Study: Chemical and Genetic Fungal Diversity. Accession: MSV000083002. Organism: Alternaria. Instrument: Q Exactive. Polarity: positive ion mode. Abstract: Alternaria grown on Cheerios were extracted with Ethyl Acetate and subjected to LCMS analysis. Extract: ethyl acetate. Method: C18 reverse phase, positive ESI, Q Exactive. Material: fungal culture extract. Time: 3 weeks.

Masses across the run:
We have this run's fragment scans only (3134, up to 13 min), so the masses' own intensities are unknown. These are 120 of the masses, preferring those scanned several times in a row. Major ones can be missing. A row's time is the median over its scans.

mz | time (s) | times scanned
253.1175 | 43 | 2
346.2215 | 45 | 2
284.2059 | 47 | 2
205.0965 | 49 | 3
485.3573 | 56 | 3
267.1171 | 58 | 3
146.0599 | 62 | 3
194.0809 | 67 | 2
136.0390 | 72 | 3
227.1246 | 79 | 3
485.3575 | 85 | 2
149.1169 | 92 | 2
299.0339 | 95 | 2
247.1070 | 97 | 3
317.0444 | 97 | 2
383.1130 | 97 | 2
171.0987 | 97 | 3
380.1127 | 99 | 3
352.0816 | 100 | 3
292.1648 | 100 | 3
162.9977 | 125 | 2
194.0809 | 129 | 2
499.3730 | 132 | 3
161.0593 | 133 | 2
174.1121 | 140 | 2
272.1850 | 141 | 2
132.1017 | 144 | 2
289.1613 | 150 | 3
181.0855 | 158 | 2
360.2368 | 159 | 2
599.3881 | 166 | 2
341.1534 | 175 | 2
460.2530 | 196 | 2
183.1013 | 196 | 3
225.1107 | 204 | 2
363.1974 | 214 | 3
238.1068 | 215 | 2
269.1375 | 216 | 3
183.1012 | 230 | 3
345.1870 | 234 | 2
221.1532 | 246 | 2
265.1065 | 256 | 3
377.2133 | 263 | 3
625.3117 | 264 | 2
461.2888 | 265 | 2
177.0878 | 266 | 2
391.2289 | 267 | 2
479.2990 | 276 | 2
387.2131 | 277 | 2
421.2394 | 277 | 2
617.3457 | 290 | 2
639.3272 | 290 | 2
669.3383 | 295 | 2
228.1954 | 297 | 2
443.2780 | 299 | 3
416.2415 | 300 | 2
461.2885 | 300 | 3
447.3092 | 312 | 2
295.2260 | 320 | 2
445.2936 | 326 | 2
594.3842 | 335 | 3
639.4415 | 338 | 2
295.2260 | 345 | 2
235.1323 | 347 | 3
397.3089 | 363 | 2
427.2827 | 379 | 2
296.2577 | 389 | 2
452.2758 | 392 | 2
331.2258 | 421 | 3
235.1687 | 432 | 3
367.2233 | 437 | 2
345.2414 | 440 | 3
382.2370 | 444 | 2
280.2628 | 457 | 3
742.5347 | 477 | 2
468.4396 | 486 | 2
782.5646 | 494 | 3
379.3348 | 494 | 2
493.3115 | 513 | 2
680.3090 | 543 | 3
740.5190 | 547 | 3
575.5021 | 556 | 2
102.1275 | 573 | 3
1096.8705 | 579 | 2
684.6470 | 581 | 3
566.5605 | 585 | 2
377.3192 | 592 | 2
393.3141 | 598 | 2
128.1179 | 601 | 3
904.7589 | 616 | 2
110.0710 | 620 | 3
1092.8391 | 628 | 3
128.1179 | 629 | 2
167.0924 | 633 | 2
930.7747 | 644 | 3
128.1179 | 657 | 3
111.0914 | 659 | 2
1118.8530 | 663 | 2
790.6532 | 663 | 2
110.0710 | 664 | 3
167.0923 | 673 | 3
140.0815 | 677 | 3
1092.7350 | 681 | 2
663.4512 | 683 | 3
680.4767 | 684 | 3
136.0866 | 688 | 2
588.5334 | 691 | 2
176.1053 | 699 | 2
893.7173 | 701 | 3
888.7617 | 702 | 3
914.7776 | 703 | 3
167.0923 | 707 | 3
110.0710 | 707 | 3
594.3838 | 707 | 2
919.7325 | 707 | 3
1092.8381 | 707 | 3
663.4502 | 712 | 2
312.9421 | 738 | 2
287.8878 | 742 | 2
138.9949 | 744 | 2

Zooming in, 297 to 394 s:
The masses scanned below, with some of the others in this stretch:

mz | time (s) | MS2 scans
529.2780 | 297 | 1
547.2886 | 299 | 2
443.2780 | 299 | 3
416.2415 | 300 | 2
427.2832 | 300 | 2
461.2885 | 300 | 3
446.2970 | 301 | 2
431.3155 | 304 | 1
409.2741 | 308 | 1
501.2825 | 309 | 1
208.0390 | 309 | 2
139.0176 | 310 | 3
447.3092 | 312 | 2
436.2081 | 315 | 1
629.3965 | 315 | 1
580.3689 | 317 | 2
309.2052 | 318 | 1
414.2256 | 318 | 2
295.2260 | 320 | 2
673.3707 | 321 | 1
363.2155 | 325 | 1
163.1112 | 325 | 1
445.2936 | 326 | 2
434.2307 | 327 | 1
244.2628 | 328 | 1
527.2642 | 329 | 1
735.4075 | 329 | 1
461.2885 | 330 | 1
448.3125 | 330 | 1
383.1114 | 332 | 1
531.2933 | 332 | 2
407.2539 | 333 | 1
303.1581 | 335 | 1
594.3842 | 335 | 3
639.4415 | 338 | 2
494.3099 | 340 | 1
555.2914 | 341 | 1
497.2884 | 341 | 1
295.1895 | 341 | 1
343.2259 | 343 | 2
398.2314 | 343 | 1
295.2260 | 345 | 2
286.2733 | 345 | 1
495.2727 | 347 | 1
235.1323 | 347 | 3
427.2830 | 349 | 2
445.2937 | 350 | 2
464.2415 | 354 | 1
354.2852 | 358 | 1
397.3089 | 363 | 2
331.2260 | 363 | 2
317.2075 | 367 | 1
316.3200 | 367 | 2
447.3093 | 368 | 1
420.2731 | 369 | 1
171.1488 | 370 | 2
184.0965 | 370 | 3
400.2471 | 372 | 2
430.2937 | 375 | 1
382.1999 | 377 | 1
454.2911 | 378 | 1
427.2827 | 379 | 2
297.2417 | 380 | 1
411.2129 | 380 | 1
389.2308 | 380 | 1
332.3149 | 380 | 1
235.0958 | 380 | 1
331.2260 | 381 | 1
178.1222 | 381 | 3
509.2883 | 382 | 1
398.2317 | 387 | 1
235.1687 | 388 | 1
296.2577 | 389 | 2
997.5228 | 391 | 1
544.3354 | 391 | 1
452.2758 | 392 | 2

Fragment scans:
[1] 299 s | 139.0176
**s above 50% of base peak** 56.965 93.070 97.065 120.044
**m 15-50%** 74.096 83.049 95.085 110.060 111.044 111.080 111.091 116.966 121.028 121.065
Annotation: Likely calcium adduct ion: CaC4H7N2O+. A better scan would help confirm this.

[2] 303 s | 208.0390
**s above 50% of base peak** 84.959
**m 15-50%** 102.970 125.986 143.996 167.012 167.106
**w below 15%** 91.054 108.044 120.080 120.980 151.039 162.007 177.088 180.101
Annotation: Likely calcium adduct ion: CaC7H10N3O2+.

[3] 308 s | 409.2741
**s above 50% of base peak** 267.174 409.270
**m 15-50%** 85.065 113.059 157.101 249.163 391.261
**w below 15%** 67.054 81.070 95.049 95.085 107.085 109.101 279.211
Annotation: Small ions: 157.101 C12H13+, 113.059 C6H9O2+, 109.101 C8H13+, 107.085 C8H11+, 95.085 C7H11+, 95.049 C6H7O+, 85.065 C5H9O+, 81.070 C6H9+, 67.054 C5H7+. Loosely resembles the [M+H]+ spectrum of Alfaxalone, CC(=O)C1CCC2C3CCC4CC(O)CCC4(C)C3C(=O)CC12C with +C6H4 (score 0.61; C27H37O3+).

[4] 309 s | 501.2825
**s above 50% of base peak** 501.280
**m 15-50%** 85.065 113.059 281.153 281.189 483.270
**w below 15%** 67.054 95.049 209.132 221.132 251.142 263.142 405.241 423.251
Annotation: Tentative formulas, best first: C29H41O7+, score 0.92. Under C29H41O7+: fragments: 423.251 C27H35O4+, 405.241 C27H33O3+, 281.189 C20H25O+, 281.153 C19H21O2+, 263.142 C19H19O+, 251.142 C18H19O+, 221.132 C17H17+, 209.132 C16H17+, 113.059 C6H9O2+, 95.049 C6H7O+, 85.065 C5H9O+, 67.054 C5H7+.

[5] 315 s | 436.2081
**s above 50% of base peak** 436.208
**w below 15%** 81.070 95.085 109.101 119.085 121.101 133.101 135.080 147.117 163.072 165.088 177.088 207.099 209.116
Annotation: The ion is C24H31NNaO5+. This ion alone may not settle the call.
Peak formulas, by exact mass: 81.070 C6H9+; 95.085 C7H11+; 109.101 C8H13+; 119.085 C9H11+; 121.101 C9H13+; 133.101 C10H13+; 135.080 C9H11O+; 147.117 C11H15+; 163.072 C8H12NaO2+; 165.088 C8H14NaO2+; 177.088 C9H14NaO2+; 207.099 C10H16NaO3+; 209.116 C12H17O3+; 436.208 precursor

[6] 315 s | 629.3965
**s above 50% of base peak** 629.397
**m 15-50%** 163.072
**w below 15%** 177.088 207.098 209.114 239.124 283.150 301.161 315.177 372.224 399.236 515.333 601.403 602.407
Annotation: Likely formula C31H54N6O6 ([M+Na]+, ion C31H54N6NaO6+). This ion alone may not settle the call.
Peak formulas, by exact mass: 399.236 C20H32N4NaO3+; 601.403 C30H54N6NaO5+ (loss of CO); 629.397 precursor

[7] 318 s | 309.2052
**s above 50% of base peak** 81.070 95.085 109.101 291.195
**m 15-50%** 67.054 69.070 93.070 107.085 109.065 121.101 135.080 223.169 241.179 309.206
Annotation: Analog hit: Muronic acid | C=C1C(=O)OC(CCCCCCCCCCCCCC(C)=O)C1C(=O)O | [M+H]+ | delta -58.0419 | -C3H6O. 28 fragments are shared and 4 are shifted. Formula C18H28O4, [M+H]+. The scaffold is a hypothesis.
Peak formulas, by exact mass: 67.054 C5H7+; 69.070 C5H9+; 81.070 C6H9+; 93.070 C7H9+; 95.085 C7H11+; 107.085 C8H11+; 109.065 C7H9O+; 109.101 C8H13+; 121.101 C9H13+; 135.080 C9H11O+; 291.195 C18H27O3+ (loss of H2O); 309.206 precursor

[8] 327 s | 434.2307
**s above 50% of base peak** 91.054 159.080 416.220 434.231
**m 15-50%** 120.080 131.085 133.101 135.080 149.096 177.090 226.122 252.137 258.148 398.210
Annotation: The ion is C27H32NO4+. May be an in-source fragment.
Peak formulas, by exact mass: 91.054 C7H7+; 120.080 C8H10N+; 131.085 C10H11+; 133.101 C10H13+; 135.080 C9H11O+; 149.096 C10H13O+; 159.080 C11H11O+; 177.090 C11H13O2+; 226.122 C15H16NO+; 252.137 C17H18NO+; 258.148 C16H20NO2+; 398.210 C27H28NO2+ (loss of 2 H2O); 416.220 C27H30NO3+ (loss of H2O); 434.231 precursor

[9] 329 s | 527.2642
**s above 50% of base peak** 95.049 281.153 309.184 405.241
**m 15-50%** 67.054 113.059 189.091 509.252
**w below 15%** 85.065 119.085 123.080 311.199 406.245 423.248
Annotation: The ion is C30H39O8+.
Peak formulas, by exact mass: 67.054 C5H7+; 85.065 C5H9O+; 95.049 C6H7O+; 113.059 C6H9O2+; 119.085 C9H11+; 123.080 C8H11O+; 189.091 C12H13O2+; 281.153 C19H21O2+; 309.184 C21H25O2+; 311.199 C21H27O2+; 405.241 C27H33O3+; 509.252 C30H37O7+ (loss of H2O)

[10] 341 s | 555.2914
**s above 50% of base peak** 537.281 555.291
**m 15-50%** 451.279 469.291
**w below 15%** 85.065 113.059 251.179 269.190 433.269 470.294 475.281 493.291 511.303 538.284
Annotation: Likely formula C30H44O8 ([M+Na]+, ion C30H44NaO8+).
Peak formulas, by exact mass: 85.065 C5H9O+; 113.059 C6H9O2+; 251.179 C19H23+; 269.190 C19H25O+; 433.269 C27H38NaO3+; 451.279 C27H40NaO4+; 469.291 C27H42NaO5+ (loss of C3H2O3); 475.281 C29H40NaO4+ (loss of CH4O4); 493.291 C29H42NaO5+ (loss of CH2O3); 511.303 C29H44NaO6+ (loss of CO2); 537.281 C30H42NaO7+ (loss of H2O); 555.291 precursor

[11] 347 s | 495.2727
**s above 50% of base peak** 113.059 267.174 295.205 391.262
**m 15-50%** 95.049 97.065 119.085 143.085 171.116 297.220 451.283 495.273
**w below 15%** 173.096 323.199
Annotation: The ion is C30H39O6+. This ion alone may not settle the call.
Peak formulas, by exact mass: 95.049 C6H7O+; 97.065 C6H9O+; 113.059 C6H9O2+; 119.085 C9H11+; 143.085 C11H11+; 171.116 C13H15+; 173.096 C12H13O+; 267.174 C19H23O+; 295.205 C21H27O+; 297.220 C21H29O+; 323.199 C22H27O2+; 391.262 C27H35O2+; 451.283 C29H39O4+ (loss of CO2); 495.273 precursor

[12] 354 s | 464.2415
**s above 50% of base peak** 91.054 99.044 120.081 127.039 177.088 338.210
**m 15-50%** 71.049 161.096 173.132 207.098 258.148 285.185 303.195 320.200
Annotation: The ion is C28H34NO5+.
Candidates for C28H33NO5 [M+H]+, with the chance of each: CC1=CCC(=O)OC23C(=O)NC(Cc4ccccc4)C2C(C)C2(C)OC2C3C=CCC(C)C1=O (0.09); cytochalasin Z17, CC1=CCC(=O)OC23C(=O)NC(Cc4ccccc4)C2C(C)=C(C)C(O)C3C=CCC(C)C1=O (0.07); none of these (0.84)
Peak formulas, by exact mass: 71.049 C4H7O+; 91.054 C7H7+; 99.044 C5H7O2+; 120.081 C8H10N+; 127.039 C6H7O3+; 161.096 C11H13O+; 173.132 C13H17+; 258.148 C16H20NO2+; 285.185 C19H25O2+; 303.195 C19H27O3+; 320.200 C22H26NO+; 338.210 C22H28NO2+

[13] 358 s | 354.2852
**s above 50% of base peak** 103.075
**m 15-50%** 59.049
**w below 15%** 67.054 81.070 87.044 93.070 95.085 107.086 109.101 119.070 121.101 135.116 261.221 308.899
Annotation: Tentatively CCCCOCCOCCOCOCCOCCOCCCC (C17H36O6, [M+NH4]+).
Candidates for C17H36O6 [M+NH4]+, with the chance of each: CCCCOCCOCCOCOCCOCCOCCCC (0.52); CC(C)COCCOCCOCOCCOCCOCC(C)C (0.06); none of these (0.42)
Peak formulas, by exact mass: 59.049 C3H7O+; 67.054 C5H7+; 81.070 C6H9+; 87.044 C4H7O2+; 93.070 C7H9+; 95.085 C7H11+; 103.075 C5H11O2+; 107.086 C8H11+; 109.101 C8H13+; 119.070 C5H11O3+; 121.101 C9H13+; 135.116 C10H15+

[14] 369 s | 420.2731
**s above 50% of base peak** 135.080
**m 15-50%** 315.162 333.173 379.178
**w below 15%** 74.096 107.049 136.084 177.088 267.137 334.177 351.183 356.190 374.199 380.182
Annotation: Likely formula C24H34O5 ([M+NH4]+, ion C24H38NO5+). Likely class: Benzene and substituted derivatives.
Peak formulas, by exact mass: 135.080 C9H11O+

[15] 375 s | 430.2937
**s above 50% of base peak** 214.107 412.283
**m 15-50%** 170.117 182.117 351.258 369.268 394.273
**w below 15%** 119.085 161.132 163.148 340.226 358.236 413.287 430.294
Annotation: [M+H]+ of C26H39NO4; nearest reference C(=O)(c1c(O)c(C(C)CC)n(C)c1O)C1C2C(C)CC(C)CC2C=CC1C1(C)OC1C, or a close isomer.
Peak formulas, by exact mass: 119.085 C9H11+; 161.132 C12H17+; 163.148 C12H19+; 170.117 C9H16NO2+; 182.117 C10H16NO2+; 214.107 C10H16NO4+; 340.226 C22H30NO2+ (loss of C4H10O2); 358.236 C22H32NO3+ (loss of C4H8O); 394.273 C26H36NO2+ (loss of 2 H2O); 412.283 C26H38NO3+ (loss of H2O); 430.294 precursor

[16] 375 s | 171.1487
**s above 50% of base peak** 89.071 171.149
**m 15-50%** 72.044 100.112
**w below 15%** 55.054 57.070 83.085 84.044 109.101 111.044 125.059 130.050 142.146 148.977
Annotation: Likely formula C9H18N2O ([M+H]+, ion C9H19N2O+).
Peak formulas, by exact mass: 55.054 C4H7+; 57.070 C4H9+; 72.044 C3H6NO+ (loss of C6H13N); 83.085 C6H11+ (loss of C3H8N2O); 84.044 C4H6NO+ (loss of C5H13N); 89.071 C3H9N2O+ (loss of C6H10); 100.112 C6H14N+ (loss of C3H5NO); 109.101 C8H13+ (loss of CH6N2O); 171.149 precursor

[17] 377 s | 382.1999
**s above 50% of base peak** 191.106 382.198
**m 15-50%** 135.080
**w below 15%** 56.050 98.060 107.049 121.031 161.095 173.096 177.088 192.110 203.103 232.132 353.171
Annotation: The ion is C23H28NO4+. Likely class: Benzene and substituted derivatives.
Peak formulas, by exact mass: 56.050 C3H6N+; 98.060 C5H8NO+; 107.049 C7H7O+; 135.080 C9H11O+; 161.095 C11H13O+; 173.096 C12H13O+; 191.106 C12H15O2+; 232.132 C14H18NO2+; 382.198 precursor

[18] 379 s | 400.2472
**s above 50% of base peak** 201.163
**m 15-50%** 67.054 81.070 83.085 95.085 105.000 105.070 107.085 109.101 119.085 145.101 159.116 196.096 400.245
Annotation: Level 3: C24H33NO4 | [M+H]+ | Altersetin or isomer | CC=CC=CC1C=CC2CC(C)CCC2C1(C)C(O)=C1C(=O)C(C(C)O)N=C1O Ambiguous: CC=CC=CC1C=CC2CC(C)CCC2C1(C)C(=O)c1c(O)[nH]c(C(C)O)c1O fits too.
Peak formulas, by exact mass: 81.070 C6H9+; 95.085 C7H11+; 105.070 C8H9+; 107.085 C8H11+; 109.101 C8H13+; 119.085 C9H11+; 145.101 C11H13+; 159.116 C12H15+; 196.096 C10H14NO3+; 201.163 C15H21+; 400.245 precursor

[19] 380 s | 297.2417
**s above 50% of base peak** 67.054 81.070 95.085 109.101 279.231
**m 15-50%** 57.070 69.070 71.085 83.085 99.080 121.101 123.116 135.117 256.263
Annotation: The ion is C18H33O3+.
Peak formulas, by exact mass: 57.070 C4H9+; 67.054 C5H7+; 69.070 C5H9+; 71.085 C5H11+; 81.070 C6H9+; 83.085 C6H11+; 95.085 C7H11+; 99.080 C6H11O+; 109.101 C8H13+; 121.101 C9H13+; 123.116 C9H15+; 135.117 C10H15+; 279.231 C18H31O2+ (loss of H2O)

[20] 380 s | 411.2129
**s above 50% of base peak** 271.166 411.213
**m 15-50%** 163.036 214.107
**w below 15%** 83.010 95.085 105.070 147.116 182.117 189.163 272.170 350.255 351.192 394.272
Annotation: Likely formula C23H32O5 ([M+Na]+, ion C23H32NaO5+).
Candidates for C23H32O5 [M+Na]+, with the chance of each: Tricycloalternarene b, CC(=O)OCC(C)=CCCC(C)C1=CCC2(C)OC3=C(CC12)C(=O)C(O)CC3 (0.11); none of these (0.89)
Peak formulas, by exact mass: 83.010 C2H4NaO2+; 95.085 C7H11+; 105.070 C8H9+; 147.116 C11H15+; 163.036 C7H8NaO3+; 189.163 C14H21+; 271.166 C16H24NaO2+; 351.192 C21H28NaO3+ (loss of C2H4O2); 411.213 precursor

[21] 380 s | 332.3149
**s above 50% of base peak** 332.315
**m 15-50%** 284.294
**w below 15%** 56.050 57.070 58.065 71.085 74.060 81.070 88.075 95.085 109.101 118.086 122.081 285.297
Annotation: Best ion formula, uncertain: C19H42NO3+.
Peak formulas, by exact mass: 56.050 C3H6N+; 57.070 C4H9+; 58.065 C3H8N+; 71.085 C5H11+; 74.060 C3H8NO+; 81.070 C6H9+; 88.075 C4H10NO+; 95.085 C7H11+; 109.101 C8H13+; 118.086 C5H12NO2+; 122.081 C4H12NO3+; 284.294 C18H38NO+ (loss of CH4O2); 332.315 precursor

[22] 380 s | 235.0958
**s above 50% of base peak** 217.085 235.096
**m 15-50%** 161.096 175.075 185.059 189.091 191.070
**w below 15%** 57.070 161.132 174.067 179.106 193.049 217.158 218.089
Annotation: Likely formula C13H14O4 ([M+H]+, ion C13H15O4+).
Peak formulas, by exact mass: 57.070 C4H9+; 161.096 C11H13O+ (loss of C2H2O3); 174.067 C11H10O2+•; 175.075 C11H11O2+ (loss of C2H4O2); 179.106 C11H15O2+ (loss of C2O2); 185.059 C12H9O2+; 189.091 C12H13O2+ (loss of CH2O2); 191.070 C11H11O3+ (loss of C2H4O); 193.049 C10H9O4+ (loss of C3H6); 217.085 C13H13O3+ (loss of H2O); 235.096 precursor

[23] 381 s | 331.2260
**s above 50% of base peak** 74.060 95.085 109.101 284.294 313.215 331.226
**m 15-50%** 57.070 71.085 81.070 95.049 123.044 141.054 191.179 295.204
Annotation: Likely formula C21H30O3 ([M+H]+, ion C21H31O3+).
Peak formulas, by exact mass: 57.070 C4H9+; 71.085 C5H11+; 81.070 C6H9+; 95.049 C6H7O+; 95.085 C7H11+; 109.101 C8H13+; 123.044 C7H7O2+; 141.054 C7H9O3+; 191.179 C14H23+; 295.204 C21H27O+ (loss of 2 H2O); 313.215 C21H29O2+ (loss of H2O); 331.226 precursor

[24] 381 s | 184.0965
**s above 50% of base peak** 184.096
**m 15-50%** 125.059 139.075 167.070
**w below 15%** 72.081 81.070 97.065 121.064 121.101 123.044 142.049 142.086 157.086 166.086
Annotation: Likely formula C9H13NO3 ([M+H]+, ion C9H14NO3+).
Candidates for C9H13NO3 [M+H]+, with the chance of each: 3-Aipta, CC(=O)C1=C(O)C(C(C)C)NC1=O (0.20); none of these (0.80)
Peak formulas, by exact mass: 72.081 C4H10N+; 81.070 C6H9+; 97.065 C6H9O+ (loss of C3H5NO2); 121.064 C8H9O+ (loss of CH5NO2); 123.044 C7H7O2+ (loss of C2H7NO); 125.059 C7H9O2+ (loss of C2H5NO); 139.075 C8H11O2+ (loss of CH3NO); 142.049 C6H8NO3+ (loss of C3H6); 142.086 C7H12NO2+ (loss of C2H2O); 157.086 C8H13O3+ (loss of HCN); 166.086 C9H12NO2+ (loss of H2O); 167.070 C9H11O3+ (loss of NH3); 184.096 precursor

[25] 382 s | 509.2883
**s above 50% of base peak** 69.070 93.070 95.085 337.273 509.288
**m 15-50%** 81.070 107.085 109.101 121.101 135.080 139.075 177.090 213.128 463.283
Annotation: The ion is C31H41O6+.
Peak formulas, by exact mass: 69.070 C5H9+; 81.070 C6H9+; 93.070 C7H9+; 95.085 C7H11+; 107.085 C8H11+; 109.101 C8H13+; 121.101 C9H13+; 135.080 C9H11O+; 139.075 C8H11O2+; 177.090 C11H13O2+; 213.128 C15H17O+; 463.283 C30H39O4+ (loss of CH2O2); 509.288 precursor

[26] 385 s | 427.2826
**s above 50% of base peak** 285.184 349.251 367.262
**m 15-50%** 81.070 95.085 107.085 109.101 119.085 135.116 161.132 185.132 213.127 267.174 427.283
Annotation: The ion is C27H39O4+.
Peak formulas, by exact mass: 81.070 C6H9+; 95.085 C7H11+; 107.085 C8H11+; 109.101 C8H13+; 119.085 C9H11+; 135.116 C10H15+; 161.132 C12H17+; 185.132 C14H17+; 213.127 C15H17O+; 267.174 C19H23O+; 285.184 C19H25O2+; 349.251 C25H33O+ (loss of C2H6O3); 367.262 C25H35O2+ (loss of C2H4O2); 427.283 precursor

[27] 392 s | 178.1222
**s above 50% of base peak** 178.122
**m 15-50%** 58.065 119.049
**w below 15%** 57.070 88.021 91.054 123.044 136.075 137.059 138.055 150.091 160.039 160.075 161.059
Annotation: The ion is C11H16NO+.
Candidates for C11H16NO [M]+, with the chance of each: (2-formylphenyl)methyl-trimethylazanium, C[N+](C)(C)Cc1ccccc1C=O (0.16); trimethyl(phenacyl)azanium, C[N+](C)(C)CC(=O)c1ccccc1 (0.09); (3-formylphenyl)methyl-trimethylazanium, C[N+](C)(C)Cc1cccc(C=O)c1 (0.06); none of these (0.69)
Peak formulas, by exact mass: 57.070 C4H9+; 58.065 C3H8N+; 91.054 C7H7+ (loss of C4H9NO); 119.049 C8H7O+ (loss of C3H9N); 136.075 C8H10NO+ (loss of C3H6); 150.091 C9H12NO+ (loss of C2H4); 178.122 precursor

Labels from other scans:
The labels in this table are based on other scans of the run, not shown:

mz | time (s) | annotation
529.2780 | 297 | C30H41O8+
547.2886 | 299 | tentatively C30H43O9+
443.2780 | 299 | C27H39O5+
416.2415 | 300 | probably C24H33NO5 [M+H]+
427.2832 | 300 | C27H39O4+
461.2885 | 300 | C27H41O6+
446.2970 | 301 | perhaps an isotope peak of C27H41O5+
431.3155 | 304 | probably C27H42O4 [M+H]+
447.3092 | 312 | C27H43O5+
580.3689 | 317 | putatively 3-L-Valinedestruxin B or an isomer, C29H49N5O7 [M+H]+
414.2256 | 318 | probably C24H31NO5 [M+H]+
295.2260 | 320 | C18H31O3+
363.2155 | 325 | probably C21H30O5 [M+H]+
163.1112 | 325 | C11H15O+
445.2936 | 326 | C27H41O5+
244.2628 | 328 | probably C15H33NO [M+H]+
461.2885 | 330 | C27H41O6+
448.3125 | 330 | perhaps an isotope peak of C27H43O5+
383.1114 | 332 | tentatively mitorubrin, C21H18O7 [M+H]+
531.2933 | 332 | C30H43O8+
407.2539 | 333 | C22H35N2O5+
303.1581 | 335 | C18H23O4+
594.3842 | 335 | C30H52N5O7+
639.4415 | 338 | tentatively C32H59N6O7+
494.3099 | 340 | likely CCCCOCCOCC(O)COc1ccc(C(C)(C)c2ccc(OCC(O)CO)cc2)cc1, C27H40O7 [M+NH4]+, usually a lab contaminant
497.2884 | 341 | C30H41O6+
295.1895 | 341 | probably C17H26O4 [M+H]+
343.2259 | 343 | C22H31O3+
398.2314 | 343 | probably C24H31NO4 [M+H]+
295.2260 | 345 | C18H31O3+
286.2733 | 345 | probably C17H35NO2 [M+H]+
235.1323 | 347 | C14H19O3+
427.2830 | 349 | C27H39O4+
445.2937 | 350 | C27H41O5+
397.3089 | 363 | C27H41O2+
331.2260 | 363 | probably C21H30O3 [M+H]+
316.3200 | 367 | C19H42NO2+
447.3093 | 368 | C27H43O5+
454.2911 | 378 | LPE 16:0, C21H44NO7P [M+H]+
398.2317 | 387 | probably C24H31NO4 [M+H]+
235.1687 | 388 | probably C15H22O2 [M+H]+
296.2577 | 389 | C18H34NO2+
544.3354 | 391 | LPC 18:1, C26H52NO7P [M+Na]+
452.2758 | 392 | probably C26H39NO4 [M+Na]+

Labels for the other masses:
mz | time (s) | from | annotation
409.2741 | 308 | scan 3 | unknown
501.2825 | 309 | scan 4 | unknown
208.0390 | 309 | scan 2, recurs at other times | probably a calcium adduct ion (perhaps background, or a peak's tail)
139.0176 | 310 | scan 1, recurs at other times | probably a calcium adduct ion (perhaps background, or a peak's tail)
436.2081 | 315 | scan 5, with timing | probably [M+Na]+ of the molecule that gives 414.2256 (C24H31NO5)
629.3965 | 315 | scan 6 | probably C31H54N6O6 [M+Na]+
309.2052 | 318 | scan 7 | probably C18H28O4 [M+H]+
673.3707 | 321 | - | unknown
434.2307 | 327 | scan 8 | C27H32NO4+
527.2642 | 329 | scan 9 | C30H39O8+
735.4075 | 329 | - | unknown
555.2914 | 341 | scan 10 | probably C30H44O8 [M+Na]+
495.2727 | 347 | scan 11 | probably C30H39O6+
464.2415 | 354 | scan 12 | C28H34NO5+
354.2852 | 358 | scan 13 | tentatively CCCCOCCOCCOCOCCOCCOCCCC, C17H36O6 [M+NH4]+, usually a lab contaminant
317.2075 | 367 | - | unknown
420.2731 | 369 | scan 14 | probably C24H34O5 [M+NH4]+
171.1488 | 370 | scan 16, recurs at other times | probably C9H18N2O [M+H]+ (perhaps background, or a peak's tail)
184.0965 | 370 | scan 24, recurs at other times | probably C9H13NO3 [M+H]+ (perhaps background, or a peak's tail)
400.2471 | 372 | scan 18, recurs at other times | tentatively Altersetin or an isomer, C24H33NO4 [M+H]+ (perhaps background, or a peak's tail)
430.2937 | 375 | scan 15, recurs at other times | tentatively CCC(C)c1c(O)c(C(=O)C2C3C(C)CC(C)CC3C=CC2C2(C)OC2C)c(O)n1C or an isomer, C26H39NO4 [M+H]+ (perhaps background, or a peak's tail)
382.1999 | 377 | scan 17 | C23H28NO4+
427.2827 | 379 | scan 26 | C27H39O4+
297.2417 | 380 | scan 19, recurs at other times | C18H33O3+ (perhaps background, or a peak's tail)
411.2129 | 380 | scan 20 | probably C23H32O5 [M+Na]+
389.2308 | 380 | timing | probably [M+H]+ of the molecule that gives 411.2129 (C23H32O5)
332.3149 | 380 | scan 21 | tentatively C19H42NO3+
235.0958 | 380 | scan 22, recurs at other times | probably C13H14O4 [M+H]+ (perhaps background, or a peak's tail)
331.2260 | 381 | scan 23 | probably C21H30O3 [M+H]+
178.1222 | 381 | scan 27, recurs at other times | C11H16NO+ (perhaps background, or a peak's tail)
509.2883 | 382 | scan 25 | C31H41O6+
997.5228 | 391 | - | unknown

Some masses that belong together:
- At 318 s, 2 masses probably come from one molecule, C24H31NO5: 414.2256 [M+H]+ and 436.2081 [M+Na]+.
- At 380 s, 2 masses probably come from one molecule, C23H32O5: 411.2129 [M+Na]+ and 389.2308 [M+H]+.